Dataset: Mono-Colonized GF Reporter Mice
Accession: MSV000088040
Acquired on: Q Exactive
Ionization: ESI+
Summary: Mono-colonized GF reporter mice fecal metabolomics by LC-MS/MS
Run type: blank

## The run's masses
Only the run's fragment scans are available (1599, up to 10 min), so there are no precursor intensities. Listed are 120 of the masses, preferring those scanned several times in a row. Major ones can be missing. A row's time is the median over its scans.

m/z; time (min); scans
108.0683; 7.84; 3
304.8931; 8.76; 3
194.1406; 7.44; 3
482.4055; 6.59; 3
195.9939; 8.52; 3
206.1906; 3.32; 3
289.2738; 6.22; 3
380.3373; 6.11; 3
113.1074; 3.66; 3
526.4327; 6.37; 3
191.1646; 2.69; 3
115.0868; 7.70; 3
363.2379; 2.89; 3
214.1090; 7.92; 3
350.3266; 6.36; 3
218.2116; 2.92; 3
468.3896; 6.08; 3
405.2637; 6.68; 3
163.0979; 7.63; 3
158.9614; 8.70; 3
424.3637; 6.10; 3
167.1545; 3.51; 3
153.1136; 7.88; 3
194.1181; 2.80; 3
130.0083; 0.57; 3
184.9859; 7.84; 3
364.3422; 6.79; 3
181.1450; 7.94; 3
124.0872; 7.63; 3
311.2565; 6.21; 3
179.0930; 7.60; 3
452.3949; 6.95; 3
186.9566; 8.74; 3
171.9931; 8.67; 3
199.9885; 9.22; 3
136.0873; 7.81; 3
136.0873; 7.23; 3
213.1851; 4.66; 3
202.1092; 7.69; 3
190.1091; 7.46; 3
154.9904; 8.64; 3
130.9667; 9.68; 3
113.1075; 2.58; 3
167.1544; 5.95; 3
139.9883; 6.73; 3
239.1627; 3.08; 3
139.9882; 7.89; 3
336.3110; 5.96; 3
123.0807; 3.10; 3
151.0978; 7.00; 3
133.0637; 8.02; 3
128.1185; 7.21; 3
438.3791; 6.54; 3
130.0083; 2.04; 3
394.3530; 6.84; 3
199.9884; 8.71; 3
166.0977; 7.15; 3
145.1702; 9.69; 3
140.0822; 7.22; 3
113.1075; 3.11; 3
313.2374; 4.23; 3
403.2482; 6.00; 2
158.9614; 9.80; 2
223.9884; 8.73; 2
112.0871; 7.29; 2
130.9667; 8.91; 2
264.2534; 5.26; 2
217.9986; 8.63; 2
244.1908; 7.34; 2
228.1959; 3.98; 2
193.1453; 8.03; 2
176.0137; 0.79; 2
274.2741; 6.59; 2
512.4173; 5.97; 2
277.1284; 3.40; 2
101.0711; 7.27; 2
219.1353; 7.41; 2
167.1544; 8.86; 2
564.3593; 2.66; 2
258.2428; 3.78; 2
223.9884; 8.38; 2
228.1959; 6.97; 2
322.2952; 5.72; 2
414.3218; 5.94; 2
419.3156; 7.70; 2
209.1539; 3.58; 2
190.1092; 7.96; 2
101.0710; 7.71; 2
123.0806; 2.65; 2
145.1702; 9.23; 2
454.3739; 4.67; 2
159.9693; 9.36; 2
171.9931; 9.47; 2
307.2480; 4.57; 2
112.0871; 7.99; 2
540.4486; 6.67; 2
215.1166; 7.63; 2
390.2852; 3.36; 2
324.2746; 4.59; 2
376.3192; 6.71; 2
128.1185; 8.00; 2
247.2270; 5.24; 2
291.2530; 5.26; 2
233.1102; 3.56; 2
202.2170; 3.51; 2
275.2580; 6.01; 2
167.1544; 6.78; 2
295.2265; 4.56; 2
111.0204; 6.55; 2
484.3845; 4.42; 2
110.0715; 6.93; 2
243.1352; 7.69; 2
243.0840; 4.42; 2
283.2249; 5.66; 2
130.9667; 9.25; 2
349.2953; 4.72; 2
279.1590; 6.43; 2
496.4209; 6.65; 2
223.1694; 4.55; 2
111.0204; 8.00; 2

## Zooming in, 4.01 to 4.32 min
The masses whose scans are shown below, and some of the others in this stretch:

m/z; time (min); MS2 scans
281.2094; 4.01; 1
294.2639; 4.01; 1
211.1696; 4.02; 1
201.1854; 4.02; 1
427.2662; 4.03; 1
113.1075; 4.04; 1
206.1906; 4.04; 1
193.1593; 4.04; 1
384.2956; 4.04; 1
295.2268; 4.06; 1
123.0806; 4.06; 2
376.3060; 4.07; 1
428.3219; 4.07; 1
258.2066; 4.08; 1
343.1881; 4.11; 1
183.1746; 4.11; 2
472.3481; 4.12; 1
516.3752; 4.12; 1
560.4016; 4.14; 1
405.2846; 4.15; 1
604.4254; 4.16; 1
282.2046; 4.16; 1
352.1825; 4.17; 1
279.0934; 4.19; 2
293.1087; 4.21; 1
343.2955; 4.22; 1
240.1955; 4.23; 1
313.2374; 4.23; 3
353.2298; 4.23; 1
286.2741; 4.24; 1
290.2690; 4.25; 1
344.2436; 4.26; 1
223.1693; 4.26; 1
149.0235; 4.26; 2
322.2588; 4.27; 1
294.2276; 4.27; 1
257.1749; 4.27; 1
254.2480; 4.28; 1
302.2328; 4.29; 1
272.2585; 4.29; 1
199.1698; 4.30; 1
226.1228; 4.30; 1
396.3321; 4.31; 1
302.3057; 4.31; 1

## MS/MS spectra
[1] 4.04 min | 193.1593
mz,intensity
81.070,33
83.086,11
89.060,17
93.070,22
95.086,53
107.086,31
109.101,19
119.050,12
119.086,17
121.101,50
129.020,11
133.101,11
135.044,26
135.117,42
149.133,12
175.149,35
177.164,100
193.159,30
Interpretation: Mass differences fit H2O to 175.149. Assigned product ions: 121.101 C9H13+, 95.086 C7H11+. Composition C13H21O+; not identified further. May be an in-source fragment. Estimated probability 0.97.

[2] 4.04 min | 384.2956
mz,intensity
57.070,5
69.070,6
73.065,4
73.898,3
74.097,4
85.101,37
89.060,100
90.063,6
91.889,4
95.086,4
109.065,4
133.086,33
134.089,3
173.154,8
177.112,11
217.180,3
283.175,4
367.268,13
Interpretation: Fragment formulas: 133.086 C6H13O3+, 89.060 C4H9O2+, 85.101 C6H13+. Ion C18H42NO7+, likely [M+NH4]+ of C18H38O7; structure open. Estimated probability 0.97.
Ranked candidates for C18H38O7 [M+NH4]+:
- CCCCCCOCCOCCOCCOCCOCCOCCO (0.16)
- CCC(C)CCOCCOCCOCCOCCOCCOCCO (0.10)
- CC(C)CCCOCCOCCOCCOCCOCCOCCO (in silico) (0.04)
- something else (0.70)

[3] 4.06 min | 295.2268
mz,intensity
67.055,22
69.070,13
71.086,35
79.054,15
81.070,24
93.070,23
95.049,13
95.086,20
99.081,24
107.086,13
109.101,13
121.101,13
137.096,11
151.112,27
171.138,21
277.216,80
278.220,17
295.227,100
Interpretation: Composition C18H31O3+; not identified further. Estimated probability 1.00.

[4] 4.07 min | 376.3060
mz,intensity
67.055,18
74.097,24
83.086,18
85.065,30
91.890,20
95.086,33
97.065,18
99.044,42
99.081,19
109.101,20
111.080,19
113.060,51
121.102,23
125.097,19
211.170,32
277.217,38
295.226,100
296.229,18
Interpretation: Fragments: 295.226 C18H31O3+, 277.217 C18H29O2+, 113.060 C6H9O2+, 99.044 C5H7O2+, 95.086 C7H11+, 85.065 C5H9O+. Best ion formula, uncertain: C20H42NO5+. Estimated probability 0.64.
Ranked candidates for C20H38O5 [M+NH4]+:
- 13,14-dihydro Prostaglandin F1-alpha, CCCCCC(O)CCC1C(O)CC(O)C1CCCCCCC(=O)O (0.14)
- 9,13-dihydroxy-12-ethoxy-10-octadecenoic acid, CCCCCC(O)C(C=CC(O)CCCCCCCC(=O)O)OCC (0.03)
- something else (0.83)

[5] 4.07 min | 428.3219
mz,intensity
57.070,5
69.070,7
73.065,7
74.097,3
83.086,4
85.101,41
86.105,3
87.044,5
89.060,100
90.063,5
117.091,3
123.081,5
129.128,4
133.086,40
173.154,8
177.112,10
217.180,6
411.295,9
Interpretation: Ion C20H46NO8+, likely [M+NH4]+ of C20H42O8; structure open. Estimated probability 0.97. Likely class: Organooxygen compounds.
Ranked candidates for C20H42O8 [M+NH4]+:
- CCCCCCOCCOCCOCCOCCOCCOCCOCCO (0.47)
- CCC(C)CCOCCOCCOCCOCCOCCOCCOCCO (0.12)
- something else (0.41)

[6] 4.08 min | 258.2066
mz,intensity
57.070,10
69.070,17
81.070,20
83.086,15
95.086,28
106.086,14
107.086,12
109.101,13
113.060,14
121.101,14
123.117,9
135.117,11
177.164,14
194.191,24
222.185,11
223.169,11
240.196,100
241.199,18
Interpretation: Ion C14H28NO3+, likely [M+H]+ of C14H27NO3; structure open. Estimated probability 0.94. Likely class: Fatty Acyls.
Ranked candidates for C14H27NO3 [M+H]+:
- 14-amino-14-oxotetradecanoic acid, NC(=O)CCCCCCCCCCCCC(=O)O (in silico) (0.12)
- 14-amino-7-oxotetradecanoic acid, NCCCCCCCC(=O)CCCCCC(=O)O (0.06)
- something else (0.82)

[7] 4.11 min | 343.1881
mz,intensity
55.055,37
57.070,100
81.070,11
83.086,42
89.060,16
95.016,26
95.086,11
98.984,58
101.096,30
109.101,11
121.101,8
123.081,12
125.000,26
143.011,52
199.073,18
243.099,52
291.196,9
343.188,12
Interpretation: Assigned ions: 243.099 C8H20O6P+, 143.011 C2H8O5P+, 98.984 H4O4P+, 57.070 C4H9+. Ion C14H32O7P+, likely [M+H]+ of C14H31O7P; structure open. Estimated probability 0.92.

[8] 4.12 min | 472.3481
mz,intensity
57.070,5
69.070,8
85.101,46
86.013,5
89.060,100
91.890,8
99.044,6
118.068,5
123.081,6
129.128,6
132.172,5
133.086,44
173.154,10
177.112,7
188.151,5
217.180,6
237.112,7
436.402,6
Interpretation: [M+NH4]+ of C22H46O9; best candidate, uncertain: CCCCCCOCCOCCOCCOCCOCCOCCOCCOCCO. Estimated probability 0.57.
Ranked candidates for C22H46O9 [M+NH4]+:
- CCCCCCOCCOCCOCCOCCOCCOCCOCCOCCO (0.57)
- CCC(C)CCOCCOCCOCCOCCOCCOCCOCCOCCO (0.08)
- something else (0.35)

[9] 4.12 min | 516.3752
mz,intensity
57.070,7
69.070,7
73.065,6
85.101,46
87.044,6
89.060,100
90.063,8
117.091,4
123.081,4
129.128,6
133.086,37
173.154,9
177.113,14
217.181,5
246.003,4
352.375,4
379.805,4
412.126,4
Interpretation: Ion C24H54NO10+, likely [M+NH4]+ of C24H50O10; structure open. Estimated probability 0.96. Likely class: Organooxygen compounds.
Ranked candidates for C24H50O10 [M+NH4]+:
- CCCCCCOCCOCCOCCOCCOCCOCCOCCOCCOCCO (0.47)
- CCC(C)CCOCCOCCOCCOCCOCCOCCOCCOCCOCCO (in silico) (0.03)
- something else (0.50)

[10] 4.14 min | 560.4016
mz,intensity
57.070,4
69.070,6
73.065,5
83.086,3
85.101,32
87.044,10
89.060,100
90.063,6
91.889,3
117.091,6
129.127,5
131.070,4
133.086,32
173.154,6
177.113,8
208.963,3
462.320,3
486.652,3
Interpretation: Fragment formulas: 89.060 C4H9O2+, 85.101 C6H13+. [M+NH4]+ of C26H54O11; best candidate, uncertain: CCCCCCOCCOCCOCCOCCOCCOCCOCCOCCOCCOCCO. Estimated probability 0.51.
Ranked candidates for C26H54O11 [M+NH4]+:
- CCCCCCOCCOCCOCCOCCOCCOCCOCCOCCOCCOCCO (0.51)
- CCC(C)CCOCCOCCOCCOCCOCCOCCOCCOCCOCCOCCO (in silico) (0.03)
- something else (0.46)

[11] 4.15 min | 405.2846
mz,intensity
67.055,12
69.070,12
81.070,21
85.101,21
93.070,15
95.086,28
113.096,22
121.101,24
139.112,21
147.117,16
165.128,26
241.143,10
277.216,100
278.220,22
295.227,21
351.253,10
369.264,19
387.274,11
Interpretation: Mass differences fit H2O to 387.274, 2 H2O to 369.264, 3 H2O to 351.253. Tentatively the lipid MG 18:1;O3 (C21H40O7, [M+H]+). Estimated probability 0.53.

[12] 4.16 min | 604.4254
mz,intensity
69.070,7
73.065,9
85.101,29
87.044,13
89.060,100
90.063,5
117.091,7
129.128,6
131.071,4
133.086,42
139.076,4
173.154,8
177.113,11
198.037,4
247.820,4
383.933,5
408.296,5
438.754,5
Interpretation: Peaks explained: 177.113 C8H17O4+, 133.086 C6H13O3+, 89.060 C4H9O2+, 87.044 C4H7O2+, 85.101 C6H13+, 73.065 C4H9O+. Ion C28H62NO12+, likely [M+NH4]+ of C28H58O12; structure open. Estimated probability 0.97.
Ranked candidates for C28H58O12 [M+NH4]+:
- CCCCCCOCCOCCOCCOCCOCCOCCOCCOCCOCCOCCOCCO (0.49)
- CCC(C)CCOCCOCCOCCOCCOCCOCCOCCOCCOCCOCCOCCO (in silico) (0.04)
- something else (0.47)

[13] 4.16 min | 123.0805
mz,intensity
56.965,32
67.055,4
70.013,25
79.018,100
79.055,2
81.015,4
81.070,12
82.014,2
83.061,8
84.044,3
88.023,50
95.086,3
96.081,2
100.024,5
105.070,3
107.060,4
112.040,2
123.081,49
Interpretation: Ion C8H11O+, likely [M+H]+ of C8H10O; structure open. Estimated probability 0.99.

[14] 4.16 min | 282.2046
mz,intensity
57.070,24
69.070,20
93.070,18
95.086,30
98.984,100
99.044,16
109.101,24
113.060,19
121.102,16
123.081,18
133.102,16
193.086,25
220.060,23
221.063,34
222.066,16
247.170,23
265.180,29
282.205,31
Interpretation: Fragments with one fitting formula: 113.060 C6H9O2+, 109.101 C8H13+, 95.086 C7H11+, 69.070 C5H9+, 57.070 C4H9+.

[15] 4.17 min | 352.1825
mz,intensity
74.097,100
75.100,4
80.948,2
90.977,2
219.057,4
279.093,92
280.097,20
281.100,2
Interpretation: Fragments with one fitting formula: 74.097 C4H12N+. Candidate ion formulas, none certain: C23H27ClN+, score 0.12.

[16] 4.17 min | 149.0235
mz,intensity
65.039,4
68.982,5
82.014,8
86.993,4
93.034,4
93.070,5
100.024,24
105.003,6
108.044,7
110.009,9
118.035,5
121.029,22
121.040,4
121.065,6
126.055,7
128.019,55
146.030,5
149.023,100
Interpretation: Mass differences fit CO to 121.029. Composition C8H5O3+; not identified further. May be an in-source fragment.

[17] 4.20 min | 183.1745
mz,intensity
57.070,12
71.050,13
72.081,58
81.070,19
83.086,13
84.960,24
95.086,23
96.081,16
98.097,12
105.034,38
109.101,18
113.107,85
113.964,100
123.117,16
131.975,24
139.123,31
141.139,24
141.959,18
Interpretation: Ion C12H23O+, likely [M+H]+ of C12H22O; structure open. Some main peaks are unassigned, so the spectrum may be mixed.

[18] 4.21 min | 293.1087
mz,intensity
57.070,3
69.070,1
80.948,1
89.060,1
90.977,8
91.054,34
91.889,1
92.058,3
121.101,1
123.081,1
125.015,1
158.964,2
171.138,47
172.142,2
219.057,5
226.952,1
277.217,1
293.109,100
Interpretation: Fragments with one fitting formula: 91.054 C7H7+, 57.070 C4H9+. Often a marker: 91.054 (benzyl or tropylium); isomers are possible.

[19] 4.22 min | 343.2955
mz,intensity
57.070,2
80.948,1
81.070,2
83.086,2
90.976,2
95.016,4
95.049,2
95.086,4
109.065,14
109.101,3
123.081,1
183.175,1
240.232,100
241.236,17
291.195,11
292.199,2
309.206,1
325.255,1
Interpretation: Fragment formulas: 240.232 C15H30NO+, 109.065 C7H9O+. Composition C19H39N2O3+; not identified further. Estimated probability 0.99. Likely class: Carboxylic acids and derivatives.

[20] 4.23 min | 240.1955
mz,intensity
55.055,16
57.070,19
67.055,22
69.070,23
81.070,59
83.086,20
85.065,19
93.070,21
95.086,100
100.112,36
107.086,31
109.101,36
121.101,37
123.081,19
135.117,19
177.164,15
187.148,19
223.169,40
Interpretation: Peaks explained: 223.169 C14H23O2+, 95.086 C7H11+, 81.070 C6H9+. Composition C14H26NO2+; not identified further. Estimated probability 0.99.

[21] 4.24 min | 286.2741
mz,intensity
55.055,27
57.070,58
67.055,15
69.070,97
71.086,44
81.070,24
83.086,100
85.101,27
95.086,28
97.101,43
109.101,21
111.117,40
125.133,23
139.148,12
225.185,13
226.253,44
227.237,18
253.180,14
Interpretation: Fragment formulas: 83.086 C6H11+, 71.086 C5H11+, 69.070 C5H9+, 57.070 C4H9+. Composition C17H36NO2+; not identified further. Estimated probability 1.00.

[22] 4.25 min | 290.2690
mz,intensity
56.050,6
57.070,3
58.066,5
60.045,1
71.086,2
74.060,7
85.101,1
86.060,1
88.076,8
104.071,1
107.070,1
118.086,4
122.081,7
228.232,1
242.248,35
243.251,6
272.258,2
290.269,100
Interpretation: Fragments: 242.248 C15H32NO+, 88.076 C4H10NO+, 74.060 C3H8NO+. Composition C16H36NO3+; not identified further. Estimated probability 0.99. Likely class: Organonitrogen compounds.

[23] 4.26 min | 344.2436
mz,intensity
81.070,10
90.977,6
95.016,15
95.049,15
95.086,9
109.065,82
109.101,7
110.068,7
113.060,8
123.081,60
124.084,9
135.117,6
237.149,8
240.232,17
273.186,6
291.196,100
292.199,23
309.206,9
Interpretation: Ion C18H34NO5+, likely [M+NH4]+ of C18H30O5; structure open. Estimated probability 0.93.

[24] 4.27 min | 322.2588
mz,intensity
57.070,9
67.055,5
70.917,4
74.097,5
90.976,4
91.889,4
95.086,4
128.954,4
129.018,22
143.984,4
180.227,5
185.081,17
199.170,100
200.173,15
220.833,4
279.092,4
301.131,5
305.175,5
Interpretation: Composition C16H36NO5+; not identified further. A better scan would help confirm this. Some main peaks are unassigned, so the spectrum may be mixed.

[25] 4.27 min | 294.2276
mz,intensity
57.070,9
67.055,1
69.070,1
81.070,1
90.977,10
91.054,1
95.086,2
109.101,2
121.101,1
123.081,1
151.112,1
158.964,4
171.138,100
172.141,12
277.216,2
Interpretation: Composition C14H32NO5+; not identified further. Some main peaks are unassigned, so the spectrum may be mixed.

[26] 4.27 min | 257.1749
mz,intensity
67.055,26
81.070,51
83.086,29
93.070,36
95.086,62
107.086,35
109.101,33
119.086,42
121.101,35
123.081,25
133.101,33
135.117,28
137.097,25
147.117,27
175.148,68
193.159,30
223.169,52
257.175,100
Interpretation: Mass differences fit CH2O2 + H2O to 193.159. Likely the lipid FA 14:2;O2 (C14H24O4, [M+H]+). Estimated probability 0.71.

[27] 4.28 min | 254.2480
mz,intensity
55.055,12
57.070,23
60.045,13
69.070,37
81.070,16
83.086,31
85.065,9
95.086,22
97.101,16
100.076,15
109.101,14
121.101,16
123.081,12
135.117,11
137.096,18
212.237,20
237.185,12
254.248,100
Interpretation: Assigned ions: 95.086 C7H11+, 83.086 C6H11+, 69.070 C5H9+, 57.070 C4H9+. Composition C16H32NO+; not identified further. Estimated probability 1.00.

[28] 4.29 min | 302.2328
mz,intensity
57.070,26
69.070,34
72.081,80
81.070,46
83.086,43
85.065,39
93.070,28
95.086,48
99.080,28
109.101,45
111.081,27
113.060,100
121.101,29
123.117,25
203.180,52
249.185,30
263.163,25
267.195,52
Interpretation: Composition C16H32NO4+; not identified further. Estimated probability 1.00.

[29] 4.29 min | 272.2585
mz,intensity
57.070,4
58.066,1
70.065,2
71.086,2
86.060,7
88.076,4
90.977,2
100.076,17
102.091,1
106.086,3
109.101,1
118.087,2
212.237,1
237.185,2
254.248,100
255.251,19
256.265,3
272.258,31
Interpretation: Ion C16H34NO2+, likely [M+H]+ of C16H33NO2; structure open. Estimated probability 0.81.
Ranked candidates for C16H33NO2 [M+H]+:
- CCCCCCCCCCCCN1CCOC(O)C1 (in silico) (0.11)
- something else (0.89)

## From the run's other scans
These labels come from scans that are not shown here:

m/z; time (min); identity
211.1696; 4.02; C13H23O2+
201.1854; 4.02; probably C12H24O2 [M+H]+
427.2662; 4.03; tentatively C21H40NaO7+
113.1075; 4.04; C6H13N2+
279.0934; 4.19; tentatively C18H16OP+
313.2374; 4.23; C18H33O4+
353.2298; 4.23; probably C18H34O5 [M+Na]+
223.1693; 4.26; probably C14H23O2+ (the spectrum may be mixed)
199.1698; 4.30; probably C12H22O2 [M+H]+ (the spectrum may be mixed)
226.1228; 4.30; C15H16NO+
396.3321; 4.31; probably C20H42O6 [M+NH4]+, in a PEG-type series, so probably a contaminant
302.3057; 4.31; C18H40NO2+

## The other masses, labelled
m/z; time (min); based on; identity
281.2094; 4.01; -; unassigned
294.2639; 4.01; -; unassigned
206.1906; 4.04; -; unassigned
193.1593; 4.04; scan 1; C13H21O+
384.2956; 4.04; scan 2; probably C18H38O7 [M+NH4]+, in a PEG-type series, so probably a contaminant
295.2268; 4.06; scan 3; C18H31O3+
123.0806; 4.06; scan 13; probably C8H10O [M+H]+
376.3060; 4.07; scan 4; tentatively C20H42NO5+
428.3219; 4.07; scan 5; probably C20H42O8 [M+NH4]+, in a PEG-type series, so probably a contaminant
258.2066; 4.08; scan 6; probably C14H27NO3 [M+H]+
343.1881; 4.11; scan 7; probably C14H31O7P [M+H]+
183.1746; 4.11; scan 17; probably C12H22O [M+H]+ (the spectrum may be mixed)
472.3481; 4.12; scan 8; tentatively CCCCCCOCCOCCOCCOCCOCCOCCOCCOCCO, C22H46O9 [M+NH4]+, usually a lab contaminant
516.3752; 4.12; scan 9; probably C24H50O10 [M+NH4]+, in a PEG-type series, so probably a contaminant
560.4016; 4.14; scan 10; tentatively CCCCCCOCCOCCOCCOCCOCCOCCOCCOCCOCCOCCO, C26H54O11 [M+NH4]+, usually a lab contaminant
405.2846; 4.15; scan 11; tentatively MG 18:1;O3, C21H40O7 [M+H]+
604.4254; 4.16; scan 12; probably C28H58O12 [M+NH4]+
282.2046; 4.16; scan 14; unassigned
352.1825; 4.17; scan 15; unassigned
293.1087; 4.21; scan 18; unassigned
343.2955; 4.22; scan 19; C19H39N2O3+
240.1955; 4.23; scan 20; C14H26NO2+
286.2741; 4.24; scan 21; C17H36NO2+
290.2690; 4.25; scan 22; C16H36NO3+
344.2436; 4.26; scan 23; probably C18H30O5 [M+NH4]+
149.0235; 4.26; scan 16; probably C8H5O3+
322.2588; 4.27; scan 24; probably C16H36NO5+ (the spectrum may be mixed)
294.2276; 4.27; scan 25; probably C14H32NO5+ (the spectrum may be mixed)
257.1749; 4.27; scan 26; likely FA 14:2;O2, C14H24O4 [M+H]+
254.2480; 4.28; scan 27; C16H32NO+
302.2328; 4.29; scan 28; C16H32NO4+
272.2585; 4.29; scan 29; probably C16H33NO2 [M+H]+